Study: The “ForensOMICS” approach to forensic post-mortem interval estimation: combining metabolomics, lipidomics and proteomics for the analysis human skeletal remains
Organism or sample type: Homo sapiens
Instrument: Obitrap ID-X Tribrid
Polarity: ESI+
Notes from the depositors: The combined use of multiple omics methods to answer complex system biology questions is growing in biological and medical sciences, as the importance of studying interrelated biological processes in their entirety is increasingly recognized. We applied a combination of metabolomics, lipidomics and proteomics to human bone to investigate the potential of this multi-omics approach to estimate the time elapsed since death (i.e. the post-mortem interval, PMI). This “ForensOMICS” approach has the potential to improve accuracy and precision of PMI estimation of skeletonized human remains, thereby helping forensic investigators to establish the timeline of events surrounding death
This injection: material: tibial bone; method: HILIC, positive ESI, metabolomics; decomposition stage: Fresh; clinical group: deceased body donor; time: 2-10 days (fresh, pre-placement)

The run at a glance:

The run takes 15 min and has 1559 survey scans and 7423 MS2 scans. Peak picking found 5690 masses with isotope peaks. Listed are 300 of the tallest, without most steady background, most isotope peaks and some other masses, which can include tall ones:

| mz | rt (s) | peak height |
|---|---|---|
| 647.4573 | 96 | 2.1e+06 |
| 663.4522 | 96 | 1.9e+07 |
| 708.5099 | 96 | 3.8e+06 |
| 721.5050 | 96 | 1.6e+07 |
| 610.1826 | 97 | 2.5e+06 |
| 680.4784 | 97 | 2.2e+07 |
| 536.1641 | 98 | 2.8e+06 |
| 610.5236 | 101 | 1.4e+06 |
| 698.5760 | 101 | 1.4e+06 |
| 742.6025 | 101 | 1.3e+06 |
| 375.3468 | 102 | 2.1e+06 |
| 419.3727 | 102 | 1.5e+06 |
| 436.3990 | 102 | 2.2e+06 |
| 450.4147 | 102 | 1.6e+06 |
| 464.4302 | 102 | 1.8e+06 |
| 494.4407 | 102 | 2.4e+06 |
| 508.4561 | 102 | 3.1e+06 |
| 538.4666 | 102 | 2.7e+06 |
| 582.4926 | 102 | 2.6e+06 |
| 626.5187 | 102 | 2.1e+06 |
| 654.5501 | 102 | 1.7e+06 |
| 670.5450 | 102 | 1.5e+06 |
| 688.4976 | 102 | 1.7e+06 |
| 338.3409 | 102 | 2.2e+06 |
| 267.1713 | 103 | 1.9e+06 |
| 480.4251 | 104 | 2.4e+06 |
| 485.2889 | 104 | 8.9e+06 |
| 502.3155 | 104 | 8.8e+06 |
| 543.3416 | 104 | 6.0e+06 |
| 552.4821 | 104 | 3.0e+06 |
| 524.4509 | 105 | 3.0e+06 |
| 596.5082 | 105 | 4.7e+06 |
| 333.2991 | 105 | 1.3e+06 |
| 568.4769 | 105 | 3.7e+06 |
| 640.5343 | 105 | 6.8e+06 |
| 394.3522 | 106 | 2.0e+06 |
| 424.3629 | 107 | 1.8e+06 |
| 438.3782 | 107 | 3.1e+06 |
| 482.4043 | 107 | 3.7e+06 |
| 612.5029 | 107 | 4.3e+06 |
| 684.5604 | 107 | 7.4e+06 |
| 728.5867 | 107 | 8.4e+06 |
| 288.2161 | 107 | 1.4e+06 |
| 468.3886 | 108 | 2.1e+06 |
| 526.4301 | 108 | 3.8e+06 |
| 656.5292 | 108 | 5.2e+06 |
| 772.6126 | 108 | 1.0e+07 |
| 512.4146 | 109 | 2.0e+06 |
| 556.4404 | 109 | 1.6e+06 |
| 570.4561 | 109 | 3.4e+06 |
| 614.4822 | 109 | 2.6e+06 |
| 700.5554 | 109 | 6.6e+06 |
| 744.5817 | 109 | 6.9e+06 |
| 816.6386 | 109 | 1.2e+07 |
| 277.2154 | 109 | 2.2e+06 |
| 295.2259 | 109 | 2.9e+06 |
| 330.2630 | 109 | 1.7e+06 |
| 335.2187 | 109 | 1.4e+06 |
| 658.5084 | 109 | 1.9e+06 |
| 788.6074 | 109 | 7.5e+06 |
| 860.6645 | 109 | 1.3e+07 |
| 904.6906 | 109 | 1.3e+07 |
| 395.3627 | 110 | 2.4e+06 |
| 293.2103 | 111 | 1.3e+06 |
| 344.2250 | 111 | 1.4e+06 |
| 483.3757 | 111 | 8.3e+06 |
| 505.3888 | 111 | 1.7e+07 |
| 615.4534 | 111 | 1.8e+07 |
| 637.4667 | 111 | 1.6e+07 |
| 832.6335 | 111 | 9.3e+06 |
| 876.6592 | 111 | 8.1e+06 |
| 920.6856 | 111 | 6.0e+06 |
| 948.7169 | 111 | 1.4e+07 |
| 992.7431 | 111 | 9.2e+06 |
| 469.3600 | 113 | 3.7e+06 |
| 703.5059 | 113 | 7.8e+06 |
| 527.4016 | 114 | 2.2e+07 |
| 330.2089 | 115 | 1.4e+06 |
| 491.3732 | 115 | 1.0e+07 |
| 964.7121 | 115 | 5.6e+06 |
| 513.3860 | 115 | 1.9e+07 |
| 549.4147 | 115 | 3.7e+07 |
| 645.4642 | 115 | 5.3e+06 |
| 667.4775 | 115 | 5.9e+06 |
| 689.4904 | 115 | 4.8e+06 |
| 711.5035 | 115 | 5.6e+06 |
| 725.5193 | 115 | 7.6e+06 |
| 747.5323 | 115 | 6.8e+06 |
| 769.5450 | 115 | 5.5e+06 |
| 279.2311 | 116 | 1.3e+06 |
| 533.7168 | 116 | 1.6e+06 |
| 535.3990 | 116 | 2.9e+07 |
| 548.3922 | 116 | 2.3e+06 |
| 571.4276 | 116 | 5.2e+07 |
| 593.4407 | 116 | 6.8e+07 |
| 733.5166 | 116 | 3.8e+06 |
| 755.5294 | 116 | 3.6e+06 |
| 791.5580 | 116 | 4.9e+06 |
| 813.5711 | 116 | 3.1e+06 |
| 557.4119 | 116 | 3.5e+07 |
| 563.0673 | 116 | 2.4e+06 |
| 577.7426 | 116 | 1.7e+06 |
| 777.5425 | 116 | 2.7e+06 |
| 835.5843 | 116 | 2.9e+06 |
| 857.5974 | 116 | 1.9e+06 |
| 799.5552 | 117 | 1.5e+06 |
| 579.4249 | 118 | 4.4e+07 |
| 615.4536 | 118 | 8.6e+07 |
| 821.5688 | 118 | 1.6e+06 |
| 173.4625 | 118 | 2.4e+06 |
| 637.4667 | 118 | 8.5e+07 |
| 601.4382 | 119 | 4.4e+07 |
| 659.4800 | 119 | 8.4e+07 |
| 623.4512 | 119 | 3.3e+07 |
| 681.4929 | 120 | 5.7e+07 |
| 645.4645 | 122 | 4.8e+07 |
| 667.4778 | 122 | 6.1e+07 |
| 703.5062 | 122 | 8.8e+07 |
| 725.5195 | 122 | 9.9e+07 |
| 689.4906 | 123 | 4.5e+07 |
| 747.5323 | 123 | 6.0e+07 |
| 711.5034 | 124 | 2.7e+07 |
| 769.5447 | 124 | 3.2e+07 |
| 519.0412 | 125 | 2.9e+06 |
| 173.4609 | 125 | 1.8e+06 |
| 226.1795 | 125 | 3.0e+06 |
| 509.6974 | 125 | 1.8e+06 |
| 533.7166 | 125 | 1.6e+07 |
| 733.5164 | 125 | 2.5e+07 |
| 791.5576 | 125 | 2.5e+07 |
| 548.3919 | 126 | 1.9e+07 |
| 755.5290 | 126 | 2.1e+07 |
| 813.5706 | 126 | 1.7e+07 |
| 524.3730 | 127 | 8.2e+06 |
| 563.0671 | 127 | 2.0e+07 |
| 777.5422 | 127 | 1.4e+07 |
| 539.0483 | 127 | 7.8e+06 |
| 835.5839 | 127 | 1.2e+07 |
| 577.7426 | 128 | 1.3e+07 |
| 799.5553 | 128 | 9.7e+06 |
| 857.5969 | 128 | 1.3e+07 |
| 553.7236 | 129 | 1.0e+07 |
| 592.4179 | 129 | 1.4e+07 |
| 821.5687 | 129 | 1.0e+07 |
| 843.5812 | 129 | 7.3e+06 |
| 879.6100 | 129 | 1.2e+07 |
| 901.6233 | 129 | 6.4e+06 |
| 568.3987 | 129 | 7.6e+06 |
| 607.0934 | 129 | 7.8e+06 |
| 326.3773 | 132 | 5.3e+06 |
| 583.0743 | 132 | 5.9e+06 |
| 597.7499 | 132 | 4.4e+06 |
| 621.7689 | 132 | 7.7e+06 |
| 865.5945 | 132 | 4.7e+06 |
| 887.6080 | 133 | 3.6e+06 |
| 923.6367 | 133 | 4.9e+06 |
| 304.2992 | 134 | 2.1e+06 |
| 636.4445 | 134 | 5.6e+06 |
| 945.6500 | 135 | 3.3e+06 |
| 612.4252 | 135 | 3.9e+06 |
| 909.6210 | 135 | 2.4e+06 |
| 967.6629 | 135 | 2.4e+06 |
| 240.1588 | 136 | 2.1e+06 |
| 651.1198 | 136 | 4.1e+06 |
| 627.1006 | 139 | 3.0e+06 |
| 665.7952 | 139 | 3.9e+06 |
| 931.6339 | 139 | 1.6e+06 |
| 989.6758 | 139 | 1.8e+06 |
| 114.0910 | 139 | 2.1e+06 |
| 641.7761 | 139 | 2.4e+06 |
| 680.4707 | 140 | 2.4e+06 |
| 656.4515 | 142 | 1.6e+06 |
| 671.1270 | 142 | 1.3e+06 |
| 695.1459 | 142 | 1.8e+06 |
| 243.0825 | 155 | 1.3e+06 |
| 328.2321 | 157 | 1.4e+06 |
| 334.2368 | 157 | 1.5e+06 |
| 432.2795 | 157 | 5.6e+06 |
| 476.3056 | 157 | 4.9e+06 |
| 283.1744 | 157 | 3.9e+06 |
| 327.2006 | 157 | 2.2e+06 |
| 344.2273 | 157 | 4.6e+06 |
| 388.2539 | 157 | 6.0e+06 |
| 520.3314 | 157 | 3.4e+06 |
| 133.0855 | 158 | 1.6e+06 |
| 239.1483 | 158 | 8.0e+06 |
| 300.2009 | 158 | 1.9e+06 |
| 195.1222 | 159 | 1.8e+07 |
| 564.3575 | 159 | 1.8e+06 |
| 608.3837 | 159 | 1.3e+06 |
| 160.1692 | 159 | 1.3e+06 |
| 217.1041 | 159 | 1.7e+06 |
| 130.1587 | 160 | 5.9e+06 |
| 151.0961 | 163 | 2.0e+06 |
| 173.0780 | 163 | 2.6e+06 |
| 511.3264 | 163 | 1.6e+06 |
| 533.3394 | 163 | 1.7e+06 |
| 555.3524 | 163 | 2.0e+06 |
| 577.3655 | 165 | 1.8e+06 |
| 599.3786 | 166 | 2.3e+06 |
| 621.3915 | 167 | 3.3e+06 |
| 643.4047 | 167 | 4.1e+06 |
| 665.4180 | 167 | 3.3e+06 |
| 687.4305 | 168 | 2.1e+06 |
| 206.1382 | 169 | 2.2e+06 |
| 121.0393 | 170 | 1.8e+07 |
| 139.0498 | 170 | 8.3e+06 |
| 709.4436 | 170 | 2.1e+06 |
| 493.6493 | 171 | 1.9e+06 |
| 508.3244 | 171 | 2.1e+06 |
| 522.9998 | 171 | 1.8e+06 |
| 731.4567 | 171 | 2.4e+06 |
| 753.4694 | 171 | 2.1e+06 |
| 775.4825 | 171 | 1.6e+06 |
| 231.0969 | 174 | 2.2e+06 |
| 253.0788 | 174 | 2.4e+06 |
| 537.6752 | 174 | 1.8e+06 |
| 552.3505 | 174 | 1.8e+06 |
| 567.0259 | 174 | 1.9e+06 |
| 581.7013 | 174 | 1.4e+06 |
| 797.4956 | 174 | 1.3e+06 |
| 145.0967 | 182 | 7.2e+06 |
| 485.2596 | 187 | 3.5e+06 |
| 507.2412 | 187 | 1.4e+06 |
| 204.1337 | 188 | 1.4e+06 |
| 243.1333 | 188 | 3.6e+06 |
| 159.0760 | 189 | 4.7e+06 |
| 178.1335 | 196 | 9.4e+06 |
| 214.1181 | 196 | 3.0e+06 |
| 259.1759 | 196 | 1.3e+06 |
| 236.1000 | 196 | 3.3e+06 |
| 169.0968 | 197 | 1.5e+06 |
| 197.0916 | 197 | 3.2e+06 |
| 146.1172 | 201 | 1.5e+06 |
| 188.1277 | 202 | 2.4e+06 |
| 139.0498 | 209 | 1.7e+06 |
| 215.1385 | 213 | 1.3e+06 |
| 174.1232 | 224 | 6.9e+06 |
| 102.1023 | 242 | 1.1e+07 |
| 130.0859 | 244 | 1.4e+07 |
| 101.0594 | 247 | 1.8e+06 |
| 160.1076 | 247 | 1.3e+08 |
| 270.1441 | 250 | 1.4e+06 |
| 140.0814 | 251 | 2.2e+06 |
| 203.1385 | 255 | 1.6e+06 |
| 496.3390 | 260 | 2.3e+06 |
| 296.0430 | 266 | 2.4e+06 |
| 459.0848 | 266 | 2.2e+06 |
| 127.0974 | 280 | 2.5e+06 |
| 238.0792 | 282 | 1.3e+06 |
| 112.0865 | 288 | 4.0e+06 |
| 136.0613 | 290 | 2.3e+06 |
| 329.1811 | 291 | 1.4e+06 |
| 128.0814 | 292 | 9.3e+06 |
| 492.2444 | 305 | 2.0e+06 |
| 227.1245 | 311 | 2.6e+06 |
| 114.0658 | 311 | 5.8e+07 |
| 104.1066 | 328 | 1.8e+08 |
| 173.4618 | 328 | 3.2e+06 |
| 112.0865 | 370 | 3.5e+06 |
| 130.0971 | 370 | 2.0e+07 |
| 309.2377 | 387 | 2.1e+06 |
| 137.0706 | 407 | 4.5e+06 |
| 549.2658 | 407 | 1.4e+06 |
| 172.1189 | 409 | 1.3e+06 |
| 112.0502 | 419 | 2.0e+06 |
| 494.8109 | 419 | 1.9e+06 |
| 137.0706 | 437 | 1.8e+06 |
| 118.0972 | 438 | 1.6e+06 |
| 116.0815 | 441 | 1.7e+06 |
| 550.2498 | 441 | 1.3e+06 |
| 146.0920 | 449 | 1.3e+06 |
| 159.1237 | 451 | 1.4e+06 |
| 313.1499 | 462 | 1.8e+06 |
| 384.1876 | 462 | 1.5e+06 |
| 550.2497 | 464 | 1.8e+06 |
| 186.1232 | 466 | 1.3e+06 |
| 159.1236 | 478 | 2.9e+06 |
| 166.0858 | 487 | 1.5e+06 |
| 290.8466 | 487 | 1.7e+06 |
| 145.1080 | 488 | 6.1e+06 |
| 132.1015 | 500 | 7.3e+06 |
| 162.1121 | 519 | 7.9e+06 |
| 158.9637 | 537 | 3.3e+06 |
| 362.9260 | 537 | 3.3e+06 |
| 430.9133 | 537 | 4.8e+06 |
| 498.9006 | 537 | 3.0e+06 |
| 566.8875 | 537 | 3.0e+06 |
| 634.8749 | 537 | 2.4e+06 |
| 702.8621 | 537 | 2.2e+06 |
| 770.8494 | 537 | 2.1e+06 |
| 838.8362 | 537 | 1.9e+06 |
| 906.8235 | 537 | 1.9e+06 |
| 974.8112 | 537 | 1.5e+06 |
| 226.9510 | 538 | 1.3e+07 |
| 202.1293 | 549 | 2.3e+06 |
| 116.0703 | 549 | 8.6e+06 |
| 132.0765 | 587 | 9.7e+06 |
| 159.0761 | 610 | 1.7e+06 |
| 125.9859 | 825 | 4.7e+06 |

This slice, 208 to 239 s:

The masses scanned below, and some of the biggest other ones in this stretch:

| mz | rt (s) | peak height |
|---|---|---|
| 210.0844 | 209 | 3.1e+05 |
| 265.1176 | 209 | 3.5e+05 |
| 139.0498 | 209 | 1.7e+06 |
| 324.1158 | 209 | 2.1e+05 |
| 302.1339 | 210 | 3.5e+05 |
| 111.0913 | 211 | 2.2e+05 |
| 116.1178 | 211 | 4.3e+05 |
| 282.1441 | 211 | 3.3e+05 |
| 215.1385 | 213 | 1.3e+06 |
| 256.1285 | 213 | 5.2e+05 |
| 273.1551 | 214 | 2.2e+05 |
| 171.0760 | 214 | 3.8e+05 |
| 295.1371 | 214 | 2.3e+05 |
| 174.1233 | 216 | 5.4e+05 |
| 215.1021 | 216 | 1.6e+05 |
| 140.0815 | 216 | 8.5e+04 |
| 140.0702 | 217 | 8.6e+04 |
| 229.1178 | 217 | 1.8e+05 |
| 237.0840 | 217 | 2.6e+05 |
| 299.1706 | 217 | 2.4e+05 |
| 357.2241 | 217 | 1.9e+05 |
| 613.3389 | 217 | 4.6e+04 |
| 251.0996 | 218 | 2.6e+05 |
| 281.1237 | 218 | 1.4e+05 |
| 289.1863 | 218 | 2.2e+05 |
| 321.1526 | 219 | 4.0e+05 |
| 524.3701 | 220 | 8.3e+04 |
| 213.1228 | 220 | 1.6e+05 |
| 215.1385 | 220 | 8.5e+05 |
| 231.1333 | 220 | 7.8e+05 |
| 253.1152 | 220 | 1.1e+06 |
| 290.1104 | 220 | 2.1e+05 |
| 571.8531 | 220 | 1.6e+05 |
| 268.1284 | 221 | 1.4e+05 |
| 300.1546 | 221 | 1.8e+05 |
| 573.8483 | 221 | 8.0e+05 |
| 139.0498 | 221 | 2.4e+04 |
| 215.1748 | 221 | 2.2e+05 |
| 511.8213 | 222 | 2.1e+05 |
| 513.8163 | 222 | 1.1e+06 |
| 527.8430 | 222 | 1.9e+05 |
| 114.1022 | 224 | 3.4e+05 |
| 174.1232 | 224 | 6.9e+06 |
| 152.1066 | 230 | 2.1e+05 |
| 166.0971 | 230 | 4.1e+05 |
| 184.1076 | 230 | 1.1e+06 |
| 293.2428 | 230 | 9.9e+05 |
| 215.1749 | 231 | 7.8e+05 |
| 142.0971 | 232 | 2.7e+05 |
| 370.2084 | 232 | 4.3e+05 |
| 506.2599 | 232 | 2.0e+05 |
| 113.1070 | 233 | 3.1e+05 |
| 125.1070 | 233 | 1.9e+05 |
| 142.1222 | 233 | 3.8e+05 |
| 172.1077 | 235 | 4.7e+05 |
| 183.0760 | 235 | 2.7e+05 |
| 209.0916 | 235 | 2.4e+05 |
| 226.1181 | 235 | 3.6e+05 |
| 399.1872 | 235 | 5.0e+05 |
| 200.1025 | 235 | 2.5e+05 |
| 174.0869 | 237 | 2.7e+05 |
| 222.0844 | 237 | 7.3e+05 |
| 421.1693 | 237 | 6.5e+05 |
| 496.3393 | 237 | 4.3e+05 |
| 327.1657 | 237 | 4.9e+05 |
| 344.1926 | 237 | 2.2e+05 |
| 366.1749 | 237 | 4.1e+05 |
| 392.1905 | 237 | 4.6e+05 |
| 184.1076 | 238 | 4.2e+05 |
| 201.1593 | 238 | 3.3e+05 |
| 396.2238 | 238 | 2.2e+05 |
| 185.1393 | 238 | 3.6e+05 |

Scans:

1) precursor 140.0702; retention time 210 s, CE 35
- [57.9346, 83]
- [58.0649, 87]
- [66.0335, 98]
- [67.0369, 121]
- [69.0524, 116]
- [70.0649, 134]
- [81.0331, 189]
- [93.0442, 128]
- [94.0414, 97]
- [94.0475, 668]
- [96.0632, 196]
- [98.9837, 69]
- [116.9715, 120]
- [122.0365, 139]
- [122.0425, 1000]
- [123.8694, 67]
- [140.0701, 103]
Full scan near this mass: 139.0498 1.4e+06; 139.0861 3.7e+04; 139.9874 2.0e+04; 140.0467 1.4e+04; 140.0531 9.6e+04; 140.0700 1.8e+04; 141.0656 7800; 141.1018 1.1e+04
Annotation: Tentative composition C7H10NO2+. Some main peaks are unassigned, so the spectrum may be mixed. The spectrum may be mixed.

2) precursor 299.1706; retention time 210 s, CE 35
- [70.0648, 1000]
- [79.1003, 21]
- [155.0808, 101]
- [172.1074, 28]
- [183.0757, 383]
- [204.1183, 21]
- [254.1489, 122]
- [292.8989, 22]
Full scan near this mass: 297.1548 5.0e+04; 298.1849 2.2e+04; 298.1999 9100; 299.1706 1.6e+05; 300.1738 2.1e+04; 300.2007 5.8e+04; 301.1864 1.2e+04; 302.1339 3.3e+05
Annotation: Ion formula C13H23N4O4+; adduct and structure open.
Annotated peaks: 254.1489 C12H20N3O3+ loss of CH3NO | 183.0757 C8H11N2O3+ | 155.0808 C7H11N2O2+ | 70.0648 C4H8N+

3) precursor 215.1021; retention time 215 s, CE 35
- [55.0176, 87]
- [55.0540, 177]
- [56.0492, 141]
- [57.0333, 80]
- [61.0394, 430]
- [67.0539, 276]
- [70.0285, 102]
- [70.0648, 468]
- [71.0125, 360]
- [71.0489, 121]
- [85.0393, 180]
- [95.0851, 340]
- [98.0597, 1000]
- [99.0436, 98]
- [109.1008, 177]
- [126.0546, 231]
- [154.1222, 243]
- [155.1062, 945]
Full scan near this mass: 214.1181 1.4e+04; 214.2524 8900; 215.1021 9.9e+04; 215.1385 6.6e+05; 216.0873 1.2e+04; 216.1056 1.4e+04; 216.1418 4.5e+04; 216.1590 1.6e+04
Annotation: Ion formula C9H15N2O4+; adduct and structure open.
Annotated peaks: 126.0546 C6H8NO2+ loss of C3H7NO2 | 109.1008 C8H13+ | 99.0436 C5H7O2+ | 98.0597 C5H8NO+ | 95.0851 C7H11+ | 85.0393 C3H5N2O+ | 71.0489 C4H7O+ | 71.0125 C3H3O2+ | 70.0648 C4H8N+ | 70.0285 C3H4NO+ | 67.0539 C5H7+ | 57.0333 C3H5O+ | 56.0492 C3H6N+ | 55.0540 C4H7+ | 55.0176 C3H3O+

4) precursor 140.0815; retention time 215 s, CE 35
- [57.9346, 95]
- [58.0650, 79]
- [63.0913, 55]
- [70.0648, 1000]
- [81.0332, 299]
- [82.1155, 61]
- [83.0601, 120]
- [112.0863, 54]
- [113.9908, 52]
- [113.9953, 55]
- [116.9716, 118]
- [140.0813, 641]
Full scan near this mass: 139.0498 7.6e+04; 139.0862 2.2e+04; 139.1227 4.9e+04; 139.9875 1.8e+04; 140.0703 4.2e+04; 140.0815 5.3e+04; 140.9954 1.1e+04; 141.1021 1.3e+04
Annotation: Ion formula C6H10N3O+; adduct and structure open. Possibly formed in the source.
Annotated peaks: 140.0813 C6H10N3O+ (precursor) | 112.0863 C5H10N3+ loss of CO | 83.0601 C4H7N2+ loss of C2H3NO | 81.0332 C5H5O+ loss of CH5N3 | 70.0648 C4H8N+ loss of C2H2N2O | 58.0650 C3H8N+ loss of C3H2N2O

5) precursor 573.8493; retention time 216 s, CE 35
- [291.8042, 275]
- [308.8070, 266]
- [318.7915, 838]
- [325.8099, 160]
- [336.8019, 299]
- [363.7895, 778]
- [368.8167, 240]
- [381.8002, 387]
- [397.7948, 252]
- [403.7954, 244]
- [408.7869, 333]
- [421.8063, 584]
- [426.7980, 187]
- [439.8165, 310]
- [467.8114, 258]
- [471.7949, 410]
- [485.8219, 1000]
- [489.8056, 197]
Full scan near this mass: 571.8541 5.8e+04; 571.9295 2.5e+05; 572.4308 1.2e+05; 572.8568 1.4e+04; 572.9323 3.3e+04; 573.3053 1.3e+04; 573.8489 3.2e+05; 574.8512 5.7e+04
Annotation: Reads as inorganic or metal-containing ion.

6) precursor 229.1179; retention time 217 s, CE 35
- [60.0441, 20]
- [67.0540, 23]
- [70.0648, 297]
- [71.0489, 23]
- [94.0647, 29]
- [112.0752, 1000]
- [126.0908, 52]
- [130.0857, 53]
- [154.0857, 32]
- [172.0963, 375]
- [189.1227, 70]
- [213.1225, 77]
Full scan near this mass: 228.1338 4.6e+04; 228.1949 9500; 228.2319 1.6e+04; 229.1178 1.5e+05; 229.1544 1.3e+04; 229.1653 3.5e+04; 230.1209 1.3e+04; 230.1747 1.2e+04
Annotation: Likely formula C10H16N2O4 ([M+H]+, ion C10H17N2O4+).
Annotated peaks: 172.0963 C8H14NO3+ loss of C2H3NO | 130.0857 C6H12NO2+ loss of C4H5NO2 | 126.0908 C7H12NO+ | 112.0752 C6H10NO+ | 70.0648 C4H8N+

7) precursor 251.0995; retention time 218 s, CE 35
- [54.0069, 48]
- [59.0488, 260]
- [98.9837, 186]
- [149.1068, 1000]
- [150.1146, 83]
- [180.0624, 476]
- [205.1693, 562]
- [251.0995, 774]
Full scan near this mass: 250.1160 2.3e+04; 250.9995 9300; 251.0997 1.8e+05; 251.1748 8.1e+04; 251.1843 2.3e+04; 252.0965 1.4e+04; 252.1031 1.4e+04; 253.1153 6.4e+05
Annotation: Ion formula C10H16N2NaO4+; adduct and structure open. This ion alone may not settle the call.
Annotated peaks: 251.0995 C10H16N2NaO4+ (precursor) | 180.0624 C7H11NNaO3+ loss of C3H5NO | 149.1068 C9H13N2+ | 59.0488 C3H7O+

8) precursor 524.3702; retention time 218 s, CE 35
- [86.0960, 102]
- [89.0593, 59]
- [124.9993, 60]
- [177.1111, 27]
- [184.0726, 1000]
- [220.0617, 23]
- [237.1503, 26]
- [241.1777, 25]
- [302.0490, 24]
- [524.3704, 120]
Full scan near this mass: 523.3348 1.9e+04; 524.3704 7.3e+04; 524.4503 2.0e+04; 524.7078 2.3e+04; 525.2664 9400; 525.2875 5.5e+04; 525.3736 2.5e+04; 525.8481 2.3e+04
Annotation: Ion formula C26H55NO7P+; adduct and structure open. Likely class: Glycerophospholipids.
Annotated peaks: 524.3704 C26H55NO7P+ (precursor) | 184.0726 C5H15NO4P+ | 124.9993 C2H6O4P+ | 86.0960 C5H12N+

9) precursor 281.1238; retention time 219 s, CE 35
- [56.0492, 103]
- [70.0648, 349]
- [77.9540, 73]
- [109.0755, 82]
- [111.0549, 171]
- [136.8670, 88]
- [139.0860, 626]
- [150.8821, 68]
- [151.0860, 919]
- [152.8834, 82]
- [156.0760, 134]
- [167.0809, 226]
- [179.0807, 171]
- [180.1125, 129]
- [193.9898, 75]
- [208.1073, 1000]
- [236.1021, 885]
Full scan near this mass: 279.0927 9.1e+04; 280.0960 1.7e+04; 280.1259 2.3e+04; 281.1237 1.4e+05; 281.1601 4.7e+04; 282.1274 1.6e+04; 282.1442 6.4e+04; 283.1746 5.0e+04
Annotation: Likely formula C12H16N4O4 ([M+H]+, ion C12H17N4O4+). Likely class: Carboxylic acids and derivatives.
Possible structures for C12H16N4O4 [M+H]+ (probability): O=C1CN(C2CCC2N2CC(=O)NC(=O)C2)CC(=O)N1 0.13 | other 0.87
Annotated peaks: 236.1021 C11H14N3O3+ loss of CH3NO | 208.1073 C10H14N3O2+ loss of C2H3NO2 | 180.1125 C9H14N3O+ | 179.0807 C9H11N2O2+ | 167.0809 C8H11N2O2+ | 156.0760 C6H10N3O2+ | 151.0860 C8H11N2O+ | 139.0860 C7H11N2O+ | 111.0549 C5H7N2O+ | 109.0755 C6H9N2+ | 70.0648 C4H8N+ | 56.0492 C3H6N+

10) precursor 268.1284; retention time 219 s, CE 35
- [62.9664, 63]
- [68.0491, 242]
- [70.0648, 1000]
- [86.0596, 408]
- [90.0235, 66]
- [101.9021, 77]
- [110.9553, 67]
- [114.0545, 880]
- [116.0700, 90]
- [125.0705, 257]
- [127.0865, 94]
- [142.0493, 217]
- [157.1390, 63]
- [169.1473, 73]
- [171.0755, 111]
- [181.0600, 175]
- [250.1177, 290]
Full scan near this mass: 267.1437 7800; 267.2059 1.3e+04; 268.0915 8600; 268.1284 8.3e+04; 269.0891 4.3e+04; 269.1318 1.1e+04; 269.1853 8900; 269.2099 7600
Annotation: Likely formula C12H17N3O4 ([M+H]+, ion C12H18N3O4+).
Annotated peaks: 250.1177 C12H16N3O3+ loss of H2O | 181.0600 C8H9N2O3+ loss of C4H9NO | 171.0755 C7H11N2O3+ loss of C5H7NO | 142.0493 C6H8NO3+ | 127.0865 C6H11N2O+ | 125.0705 C6H9N2O+ | 116.0700 C5H10NO2+ | 114.0545 C5H8NO2+ | 86.0596 C4H8NO+ | 70.0648 C4H8N+ | 68.0491 C4H6N+

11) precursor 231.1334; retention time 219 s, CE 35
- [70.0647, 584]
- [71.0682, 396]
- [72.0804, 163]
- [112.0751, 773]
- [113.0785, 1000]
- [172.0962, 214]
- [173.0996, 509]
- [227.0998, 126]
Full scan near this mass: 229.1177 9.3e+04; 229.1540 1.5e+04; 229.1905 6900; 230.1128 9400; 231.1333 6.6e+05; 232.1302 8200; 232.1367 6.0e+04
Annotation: Ion formula C10H19N2O4+; adduct and structure open. A better scan would help confirm this. Some main peaks are unassigned, so the spectrum may be mixed.

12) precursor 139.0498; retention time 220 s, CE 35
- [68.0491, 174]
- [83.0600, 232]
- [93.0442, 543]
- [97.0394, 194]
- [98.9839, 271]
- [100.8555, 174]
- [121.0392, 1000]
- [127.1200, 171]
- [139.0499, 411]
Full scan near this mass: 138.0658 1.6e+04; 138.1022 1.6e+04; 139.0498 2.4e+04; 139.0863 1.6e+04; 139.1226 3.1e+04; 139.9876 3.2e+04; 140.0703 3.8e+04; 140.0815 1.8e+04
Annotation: Likely formula C6H6N2O2 ([M+H]+, ion C6H7N2O2+). The spectrum may be mixed.
Possible structures for C6H6N2O2 [M+H]+ (probability): Urocanic acid, O=C(O)C=Cc1cnc[nH]1 0.35 | 2-aminonicotinic acid, Nc1ncccc1C(=O)O 0.12 | other 0.53
Annotated peaks: 139.0499 C6H7N2O2+ (precursor) | 121.0392 C6H5N2O+ loss of H2O | 97.0394 C4H5N2O+ loss of C2H2O | 93.0442 C5H5N2+ loss of CH2O2 | 83.0600 C4H7N2+ loss of C2O2 | 68.0491 C4H6N+ loss of C2HNO2

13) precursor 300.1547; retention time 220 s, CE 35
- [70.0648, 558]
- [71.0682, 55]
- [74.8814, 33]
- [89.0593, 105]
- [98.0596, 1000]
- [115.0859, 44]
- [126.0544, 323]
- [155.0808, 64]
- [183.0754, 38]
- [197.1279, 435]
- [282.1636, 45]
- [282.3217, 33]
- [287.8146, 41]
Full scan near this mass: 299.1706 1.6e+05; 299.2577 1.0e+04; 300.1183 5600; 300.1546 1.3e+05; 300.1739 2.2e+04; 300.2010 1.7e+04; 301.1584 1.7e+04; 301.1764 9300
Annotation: Likely formula C13H21N3O5 ([M+H]+, ion C13H22N3O5+). Likely class: Carboxylic acids and derivatives.
Possible structures for C13H21N3O5 [M+H]+ (probability): CC(C)C(NC(=O)C1CCCN1C=O)C(=O)NCC(=O)O (in silico) 0.14 | CC(C)C(NC(=O)CNC(=O)C1CCCN1C=O)C(=O)O (in silico) 0.07 | other 0.79
Annotated peaks: 197.1279 C10H17N2O2+ | 155.0808 C7H11N2O2+ | 126.0544 C6H8NO2+ | 115.0859 C5H11N2O+ | 98.0596 C5H8NO+ | 89.0593 C4H9O2+ | 70.0648 C4H8N+

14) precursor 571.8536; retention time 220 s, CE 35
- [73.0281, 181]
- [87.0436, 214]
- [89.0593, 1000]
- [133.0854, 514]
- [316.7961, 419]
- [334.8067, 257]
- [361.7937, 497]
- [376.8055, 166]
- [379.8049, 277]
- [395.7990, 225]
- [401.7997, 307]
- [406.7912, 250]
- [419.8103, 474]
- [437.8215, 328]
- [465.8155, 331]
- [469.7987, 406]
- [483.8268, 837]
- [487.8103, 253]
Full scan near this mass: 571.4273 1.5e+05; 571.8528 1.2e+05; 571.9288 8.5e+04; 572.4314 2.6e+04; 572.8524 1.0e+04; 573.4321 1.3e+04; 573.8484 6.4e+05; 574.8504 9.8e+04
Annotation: Reads as inorganic or metal-containing ion. The spectrum may be mixed.

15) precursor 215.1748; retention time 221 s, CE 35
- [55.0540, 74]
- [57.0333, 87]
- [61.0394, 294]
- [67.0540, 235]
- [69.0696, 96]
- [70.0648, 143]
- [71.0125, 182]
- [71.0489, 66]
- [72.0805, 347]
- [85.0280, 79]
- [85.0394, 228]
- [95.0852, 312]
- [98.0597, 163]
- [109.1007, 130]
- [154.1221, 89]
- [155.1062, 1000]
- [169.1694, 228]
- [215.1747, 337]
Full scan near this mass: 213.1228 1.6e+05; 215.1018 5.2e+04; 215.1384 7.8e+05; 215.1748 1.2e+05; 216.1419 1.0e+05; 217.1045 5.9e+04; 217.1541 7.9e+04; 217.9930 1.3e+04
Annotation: Likely formula C11H22N2O2 ([M+H]+, ion C11H23N2O2+).
Annotated peaks: 215.1747 C11H23N2O2+ (precursor) | 169.1694 C10H21N2+ loss of CH2O2 | 155.1062 C9H15O2+ loss of C2H8N2 | 154.1221 C9H16NO+ loss of C2H7NO | 109.1007 C8H13+ | 98.0597 C5H8NO+ | 95.0852 C7H11+ | 85.0394 C3H5N2O+ | 85.0280 C4H5O2+ | 72.0805 C4H10N+ | 71.0489 C4H7O+ | 71.0125 C3H3O2+ | 70.0648 C4H8N+ | 69.0696 C5H9+ | 67.0540 C5H7+ | 57.0333 C3H5O+ | 55.0540 C4H7+

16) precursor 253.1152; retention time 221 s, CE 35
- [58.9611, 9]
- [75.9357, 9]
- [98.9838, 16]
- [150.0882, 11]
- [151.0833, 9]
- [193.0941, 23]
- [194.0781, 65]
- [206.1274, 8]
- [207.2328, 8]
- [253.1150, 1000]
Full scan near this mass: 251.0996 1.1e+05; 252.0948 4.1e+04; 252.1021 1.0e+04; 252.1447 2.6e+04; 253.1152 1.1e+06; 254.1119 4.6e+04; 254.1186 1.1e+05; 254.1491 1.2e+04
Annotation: Likely formula C10H18N2O4 ([M+Na]+, ion C10H18N2NaO4+).
Possible structures for C10H18N2O4 [M+Na]+ (probability): N,N'-Diacetyl-lysine, CC(=O)NCCCCC(NC(C)=O)C(=O)O 0.13 | other 0.87
Annotated peaks: 253.1150 C10H18N2NaO4+ (precursor) | 194.0781 C8H13NNaO3+ loss of C2H5NO | 193.0941 C8H14N2NaO2+ loss of C2H4O2 | 151.0833 C6H12N2NaO+ | 150.0882 C7H13NNaO+

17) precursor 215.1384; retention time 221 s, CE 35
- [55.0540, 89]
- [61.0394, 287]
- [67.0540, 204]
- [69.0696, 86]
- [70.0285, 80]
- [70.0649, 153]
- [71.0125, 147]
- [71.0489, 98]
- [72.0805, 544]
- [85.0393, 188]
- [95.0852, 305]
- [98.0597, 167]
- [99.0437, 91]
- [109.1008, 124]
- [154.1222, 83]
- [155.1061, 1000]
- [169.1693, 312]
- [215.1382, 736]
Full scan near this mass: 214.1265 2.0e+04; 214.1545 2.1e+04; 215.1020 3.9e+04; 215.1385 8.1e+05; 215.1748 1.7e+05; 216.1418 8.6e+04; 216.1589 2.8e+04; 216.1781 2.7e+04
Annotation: Likely formula C10H18N2O3 ([M+H]+, ion C10H19N2O3+).
Possible structures for C10H18N2O3 [M+H]+ (probability): Dethiobiotin, CC1NC(=O)NC1CCCCCC(=O)O 0.23 | other 0.77
Annotated peaks: 215.1382 C10H19N2O3+ (precursor) | 155.1061 C9H15O2+ loss of CH4N2O | 154.1222 C9H16NO+ loss of CH3NO2 | 109.1008 C8H13+ | 99.0437 C5H7O2+ | 98.0597 C5H8NO+ | 95.0852 C7H11+ | 85.0393 C3H5N2O+ | 72.0805 C4H10N+ | 71.0489 C4H7O+ | 71.0125 C3H3O2+ | 70.0649 C4H8N+ | 70.0285 C3H4NO+ | 69.0696 C5H9+ | 67.0540 C5H7+ | 55.0540 C4H7+

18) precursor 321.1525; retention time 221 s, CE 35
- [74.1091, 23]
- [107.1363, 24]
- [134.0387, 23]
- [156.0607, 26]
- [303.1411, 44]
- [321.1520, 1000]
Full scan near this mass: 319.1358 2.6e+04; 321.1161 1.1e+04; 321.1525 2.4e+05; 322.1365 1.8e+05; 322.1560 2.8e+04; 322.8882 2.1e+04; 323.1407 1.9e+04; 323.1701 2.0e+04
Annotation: Likely formula C13H22N4O4 ([M+Na]+, ion C13H22N4NaO4+). This ion alone may not settle the call.
Annotated peaks: 321.1520 C13H22N4NaO4+ (precursor) | 303.1411 C13H20N4NaO3+ loss of H2O

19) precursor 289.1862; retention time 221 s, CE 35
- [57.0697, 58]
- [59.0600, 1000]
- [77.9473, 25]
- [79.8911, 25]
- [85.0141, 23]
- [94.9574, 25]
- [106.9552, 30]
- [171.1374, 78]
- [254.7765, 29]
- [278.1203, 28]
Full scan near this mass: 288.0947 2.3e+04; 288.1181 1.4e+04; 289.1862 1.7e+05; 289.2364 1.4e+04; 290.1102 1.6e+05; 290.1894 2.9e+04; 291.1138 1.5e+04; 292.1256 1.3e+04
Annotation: Tentative composition C12H25N4O4+.
Annotated peaks: 171.1374 C10H19O2+ | 59.0600 C2H7N2+ | 57.0697 C4H9+

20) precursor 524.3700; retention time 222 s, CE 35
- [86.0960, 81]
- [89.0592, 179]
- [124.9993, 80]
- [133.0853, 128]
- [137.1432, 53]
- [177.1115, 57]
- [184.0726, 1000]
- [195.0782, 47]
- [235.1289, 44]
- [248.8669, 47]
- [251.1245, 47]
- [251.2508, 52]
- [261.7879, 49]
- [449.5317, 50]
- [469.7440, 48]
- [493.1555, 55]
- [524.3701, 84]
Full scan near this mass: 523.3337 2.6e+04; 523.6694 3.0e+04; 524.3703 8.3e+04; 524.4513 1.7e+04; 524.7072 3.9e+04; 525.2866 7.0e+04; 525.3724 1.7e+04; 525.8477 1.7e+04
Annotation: Ion formula C26H55NO7P+; adduct and structure open. Likely class: Glycerophospholipids. A better scan would help confirm this.
Annotated peaks: 524.3701 C26H55NO7P+ (precursor) | 195.0782 C7H16O4P+ | 184.0726 C5H15NO4P+ | 124.9993 C2H6O4P+ | 86.0960 C5H12N+

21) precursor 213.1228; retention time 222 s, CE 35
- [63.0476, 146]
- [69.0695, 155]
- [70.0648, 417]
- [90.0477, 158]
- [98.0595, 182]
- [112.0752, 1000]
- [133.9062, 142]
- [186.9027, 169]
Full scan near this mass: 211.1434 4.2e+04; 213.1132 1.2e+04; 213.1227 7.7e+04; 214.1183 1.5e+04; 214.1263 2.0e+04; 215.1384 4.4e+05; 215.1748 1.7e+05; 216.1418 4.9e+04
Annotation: Likely formula C10H16N2O3 ([M+H]+, ion C10H17N2O3+).
Annotated peaks: 112.0752 C6H10NO+ | 98.0595 C5H8NO+ | 70.0648 C4H8N+ | 69.0695 C5H9+

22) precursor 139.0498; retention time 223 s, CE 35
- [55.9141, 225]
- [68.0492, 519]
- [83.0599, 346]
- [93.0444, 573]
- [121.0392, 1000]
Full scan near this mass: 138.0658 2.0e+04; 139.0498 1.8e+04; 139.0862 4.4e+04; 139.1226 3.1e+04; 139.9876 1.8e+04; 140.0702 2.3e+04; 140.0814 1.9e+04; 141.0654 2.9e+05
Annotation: Likely formula C6H6N2O2 ([M+H]+, ion C6H7N2O2+). The spectrum may be mixed.
Possible structures for C6H6N2O2 [M+H]+ (probability): Urocanic acid, O=C(O)C=Cc1cnc[nH]1 0.41 | 2-aminonicotinic acid, Nc1ncccc1C(=O)O 0.05 | other 0.54
Annotated peaks: 121.0392 C6H5N2O+ loss of H2O | 93.0444 C5H5N2+ loss of CH2O2 | 83.0599 C4H7N2+ loss of C2O2 | 68.0492 C4H6N+ loss of C2HNO2

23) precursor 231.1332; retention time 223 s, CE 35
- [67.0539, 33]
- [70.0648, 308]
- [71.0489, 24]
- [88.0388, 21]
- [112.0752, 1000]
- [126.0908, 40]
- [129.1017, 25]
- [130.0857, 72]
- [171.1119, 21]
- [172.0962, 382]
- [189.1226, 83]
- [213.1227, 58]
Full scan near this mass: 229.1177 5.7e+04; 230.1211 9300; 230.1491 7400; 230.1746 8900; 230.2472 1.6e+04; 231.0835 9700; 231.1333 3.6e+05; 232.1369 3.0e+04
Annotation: Appears at about the same time as scan 16, and the two masses fit one molecule, C10H18N2O4, as [M+Na]+ there and [M+H]+ here. The ion is then C10H19N2O4+.
Annotated peaks: 213.1227 C10H17N2O3+ loss of H2O | 189.1226 C8H17N2O3+ loss of C2H2O | 172.0962 C8H14NO3+ loss of C2H5NO | 130.0857 C6H12NO2+ | 126.0908 C7H12NO+ | 112.0752 C6H10NO+ | 70.0648 C4H8N+

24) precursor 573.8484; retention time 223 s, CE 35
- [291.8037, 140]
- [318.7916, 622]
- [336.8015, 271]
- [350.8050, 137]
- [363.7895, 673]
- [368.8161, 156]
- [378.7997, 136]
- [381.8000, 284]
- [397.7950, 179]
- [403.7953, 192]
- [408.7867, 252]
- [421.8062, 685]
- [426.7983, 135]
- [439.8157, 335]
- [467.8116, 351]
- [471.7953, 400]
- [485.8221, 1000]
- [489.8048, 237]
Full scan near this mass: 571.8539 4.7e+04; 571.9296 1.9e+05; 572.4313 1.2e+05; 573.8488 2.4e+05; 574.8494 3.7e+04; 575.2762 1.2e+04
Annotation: Reads as inorganic or metal-containing ion.

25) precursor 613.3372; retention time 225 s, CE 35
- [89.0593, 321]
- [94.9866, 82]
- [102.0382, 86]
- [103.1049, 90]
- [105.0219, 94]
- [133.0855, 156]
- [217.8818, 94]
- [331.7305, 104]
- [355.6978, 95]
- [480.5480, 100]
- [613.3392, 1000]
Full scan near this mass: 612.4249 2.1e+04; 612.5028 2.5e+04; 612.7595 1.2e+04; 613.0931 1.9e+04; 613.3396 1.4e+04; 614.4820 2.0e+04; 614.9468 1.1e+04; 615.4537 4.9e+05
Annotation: Tentative composition C26H54NaO14+. A better scan would help confirm this. The spectrum may be mixed.

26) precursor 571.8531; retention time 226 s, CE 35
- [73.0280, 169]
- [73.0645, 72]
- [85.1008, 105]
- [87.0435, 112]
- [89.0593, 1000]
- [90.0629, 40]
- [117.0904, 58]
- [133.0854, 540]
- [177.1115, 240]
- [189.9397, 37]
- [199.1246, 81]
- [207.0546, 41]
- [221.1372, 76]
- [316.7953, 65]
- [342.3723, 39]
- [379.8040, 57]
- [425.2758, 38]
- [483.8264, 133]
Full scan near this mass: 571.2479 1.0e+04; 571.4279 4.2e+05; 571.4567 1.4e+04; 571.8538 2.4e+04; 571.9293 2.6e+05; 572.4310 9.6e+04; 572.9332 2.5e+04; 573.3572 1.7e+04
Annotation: Unknown. The spectrum may be mixed.

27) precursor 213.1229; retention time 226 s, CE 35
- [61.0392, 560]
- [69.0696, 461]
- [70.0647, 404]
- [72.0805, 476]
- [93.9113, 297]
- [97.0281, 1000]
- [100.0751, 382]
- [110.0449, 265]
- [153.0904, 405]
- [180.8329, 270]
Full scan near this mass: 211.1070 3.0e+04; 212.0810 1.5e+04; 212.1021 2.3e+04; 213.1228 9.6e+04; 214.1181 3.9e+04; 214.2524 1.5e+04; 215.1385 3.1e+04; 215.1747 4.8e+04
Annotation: Tentative composition C10H17N2O3+.
Annotated peaks: 153.0904 C9H13O2+ loss of CH4N2O | 100.0751 C5H10NO+ | 97.0281 C5H5O2+ | 72.0805 C4H10N+ | 70.0647 C4H8N+ | 69.0696 C5H9+

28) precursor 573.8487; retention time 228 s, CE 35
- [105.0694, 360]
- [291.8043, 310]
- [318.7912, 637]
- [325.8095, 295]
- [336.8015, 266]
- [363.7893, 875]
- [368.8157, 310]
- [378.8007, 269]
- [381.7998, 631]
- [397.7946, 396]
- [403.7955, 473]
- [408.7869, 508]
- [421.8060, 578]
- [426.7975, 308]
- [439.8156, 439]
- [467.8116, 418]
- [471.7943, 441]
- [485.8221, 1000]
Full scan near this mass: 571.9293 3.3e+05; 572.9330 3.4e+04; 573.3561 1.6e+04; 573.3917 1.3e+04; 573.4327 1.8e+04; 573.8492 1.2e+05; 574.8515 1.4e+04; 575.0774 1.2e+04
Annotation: Reads as inorganic or metal-containing ion.

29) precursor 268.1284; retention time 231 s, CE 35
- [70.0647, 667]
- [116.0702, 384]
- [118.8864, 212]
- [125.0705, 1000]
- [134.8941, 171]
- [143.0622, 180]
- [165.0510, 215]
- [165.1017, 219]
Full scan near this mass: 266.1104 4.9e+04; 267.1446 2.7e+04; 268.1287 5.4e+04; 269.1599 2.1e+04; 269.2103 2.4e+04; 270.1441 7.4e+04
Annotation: Likely formula C12H17N3O4 ([M+H]+, ion C12H18N3O4+). Likely class: Carboxylic acids and derivatives.
Annotated peaks: 165.1017 C9H13N2O+ | 125.0705 C6H9N2O+ | 116.0702 C5H10NO2+ | 70.0647 C4H8N+

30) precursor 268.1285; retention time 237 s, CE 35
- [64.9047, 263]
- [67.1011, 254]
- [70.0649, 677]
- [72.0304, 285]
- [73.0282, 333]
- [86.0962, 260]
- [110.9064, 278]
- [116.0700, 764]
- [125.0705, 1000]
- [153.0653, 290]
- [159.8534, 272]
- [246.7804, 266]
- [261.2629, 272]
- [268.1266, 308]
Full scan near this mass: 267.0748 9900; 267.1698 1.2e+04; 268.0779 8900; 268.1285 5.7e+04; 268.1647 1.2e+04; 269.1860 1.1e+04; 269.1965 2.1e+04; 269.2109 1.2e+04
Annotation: Tentative composition C12H18N3O4+. Likely class: Carboxylic acids and derivatives.
Annotated peaks: 268.1266 C12H18N3O4+ (precursor) | 153.0653 C7H9N2O2+ | 125.0705 C6H9N2O+ | 116.0700 C5H10NO2+ | 86.0962 C5H12N+ | 73.0282 C3H5O2+ | 70.0649 C4H8N+

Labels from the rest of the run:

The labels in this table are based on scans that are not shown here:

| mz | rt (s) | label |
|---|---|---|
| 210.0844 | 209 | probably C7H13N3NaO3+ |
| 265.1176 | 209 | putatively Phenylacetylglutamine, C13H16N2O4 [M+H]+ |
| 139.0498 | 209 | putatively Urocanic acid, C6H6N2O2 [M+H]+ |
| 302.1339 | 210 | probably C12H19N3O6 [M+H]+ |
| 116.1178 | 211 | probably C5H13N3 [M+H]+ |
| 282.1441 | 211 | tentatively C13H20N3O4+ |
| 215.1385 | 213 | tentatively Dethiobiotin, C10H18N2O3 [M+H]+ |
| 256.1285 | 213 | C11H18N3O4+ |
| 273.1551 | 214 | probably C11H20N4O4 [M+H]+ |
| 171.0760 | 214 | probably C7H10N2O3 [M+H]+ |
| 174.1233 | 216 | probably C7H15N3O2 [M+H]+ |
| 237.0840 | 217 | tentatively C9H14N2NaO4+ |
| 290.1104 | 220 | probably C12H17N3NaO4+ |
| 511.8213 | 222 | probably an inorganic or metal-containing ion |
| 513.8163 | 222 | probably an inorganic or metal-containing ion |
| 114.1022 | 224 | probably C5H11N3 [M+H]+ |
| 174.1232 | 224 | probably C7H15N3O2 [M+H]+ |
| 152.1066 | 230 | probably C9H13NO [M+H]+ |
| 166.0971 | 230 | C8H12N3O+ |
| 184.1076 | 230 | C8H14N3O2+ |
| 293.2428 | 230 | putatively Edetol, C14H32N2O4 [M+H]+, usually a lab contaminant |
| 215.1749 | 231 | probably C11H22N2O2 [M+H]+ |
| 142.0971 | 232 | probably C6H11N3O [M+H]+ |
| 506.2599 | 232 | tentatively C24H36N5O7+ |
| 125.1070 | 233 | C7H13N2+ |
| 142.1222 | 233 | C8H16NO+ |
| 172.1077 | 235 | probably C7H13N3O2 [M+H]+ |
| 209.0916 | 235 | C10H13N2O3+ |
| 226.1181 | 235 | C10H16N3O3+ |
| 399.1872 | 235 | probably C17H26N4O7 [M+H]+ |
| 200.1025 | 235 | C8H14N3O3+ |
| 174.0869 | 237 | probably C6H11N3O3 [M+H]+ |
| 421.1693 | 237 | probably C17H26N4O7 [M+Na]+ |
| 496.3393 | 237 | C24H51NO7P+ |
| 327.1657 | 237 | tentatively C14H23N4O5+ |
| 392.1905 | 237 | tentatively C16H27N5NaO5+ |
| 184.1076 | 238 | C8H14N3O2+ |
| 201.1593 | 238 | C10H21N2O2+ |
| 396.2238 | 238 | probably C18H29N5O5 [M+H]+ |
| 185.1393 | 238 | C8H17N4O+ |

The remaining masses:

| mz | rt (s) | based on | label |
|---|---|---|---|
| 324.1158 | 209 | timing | probably [M+Na]+ of the molecule that gives 302.1339 (C12H19N3O6) |
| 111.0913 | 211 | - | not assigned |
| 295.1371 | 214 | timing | probably [M+Na]+ of the molecule that gives 273.1551 (C11H20N4O4) |
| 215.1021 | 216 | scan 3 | C9H15N2O4+ |
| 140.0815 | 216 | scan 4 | C6H10N3O+ |
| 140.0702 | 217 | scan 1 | tentatively C7H10NO2+ (the spectrum may be mixed) |
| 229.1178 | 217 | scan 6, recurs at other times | probably C10H16N2O4 [M+H]+ (perhaps background, or a peak's tail) |
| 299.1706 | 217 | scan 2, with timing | probably [M+H]+ of the molecule that gives 321.1526 (C13H22N4O4) |
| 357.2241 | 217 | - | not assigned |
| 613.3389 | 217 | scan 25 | tentatively C26H54NaO14+ (the spectrum may be mixed) |
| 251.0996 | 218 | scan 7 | probably C10H16N2NaO4+ |
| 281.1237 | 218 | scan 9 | probably C12H16N4O4 [M+H]+ |
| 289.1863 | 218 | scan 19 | tentatively C12H25N4O4+ |
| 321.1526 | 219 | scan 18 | probably C13H22N4O4 [M+Na]+ |
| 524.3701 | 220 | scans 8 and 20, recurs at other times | C26H55NO7P+ (perhaps background, or a peak's tail) |
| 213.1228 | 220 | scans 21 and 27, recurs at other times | probably C10H16N2O3 [M+H]+ (perhaps background, or a peak's tail) |
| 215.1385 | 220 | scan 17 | probably C10H18N2O3 [M+H]+ |
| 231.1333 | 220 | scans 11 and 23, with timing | probably [M+H]+ of the molecule that gives 253.1152 (C10H18N2O4) |
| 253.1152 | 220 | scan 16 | probably C10H18N2O4 [M+Na]+ |
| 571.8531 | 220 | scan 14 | probably an inorganic or metal-containing ion |
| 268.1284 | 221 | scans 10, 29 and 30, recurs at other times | probably C12H17N3O4 [M+H]+ (perhaps background, or a peak's tail) |
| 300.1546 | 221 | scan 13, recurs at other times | probably C13H21N3O5 [M+H]+ (perhaps background, or a peak's tail) |
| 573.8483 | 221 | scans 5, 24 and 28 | probably an inorganic or metal-containing ion |
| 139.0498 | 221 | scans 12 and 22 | probably C6H6N2O2 [M+H]+ (the spectrum may be mixed) |
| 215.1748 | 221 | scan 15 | probably C11H22N2O2 [M+H]+ |
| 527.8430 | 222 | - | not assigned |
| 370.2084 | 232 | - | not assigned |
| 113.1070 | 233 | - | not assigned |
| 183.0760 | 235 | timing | probably [M+H-NH3]+ of the molecule that gives 200.1025 (C8H13N3O3) |
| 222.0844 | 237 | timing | probably [M+Na]+ of the molecule that gives 200.1025 (C8H13N3O3) |
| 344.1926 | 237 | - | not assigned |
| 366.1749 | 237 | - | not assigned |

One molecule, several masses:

- At 210 s, 2 masses probably come from one molecule, C12H19N3O6: 302.1339 [M+H]+ and 324.1158 [M+Na]+.
- At 214 s, 2 masses probably come from one molecule, C11H20N4O4: 273.1551 [M+H]+ and 295.1371 [M+Na]+.
- At 219 s, 2 masses probably come from one molecule, C13H22N4O4: 321.1526 [M+Na]+ and 299.1706 [M+H]+.
- At 220 s, 2 masses probably come from one molecule, C10H18N2O4: 253.1152 [M+Na]+ and 231.1333 [M+H]+.
- At 235 s, 3 masses probably come from one molecule, C8H13N3O3: 200.1025 [M+H]+, 222.0844 [M+Na]+ and 183.0760 [M+H-NH3]+.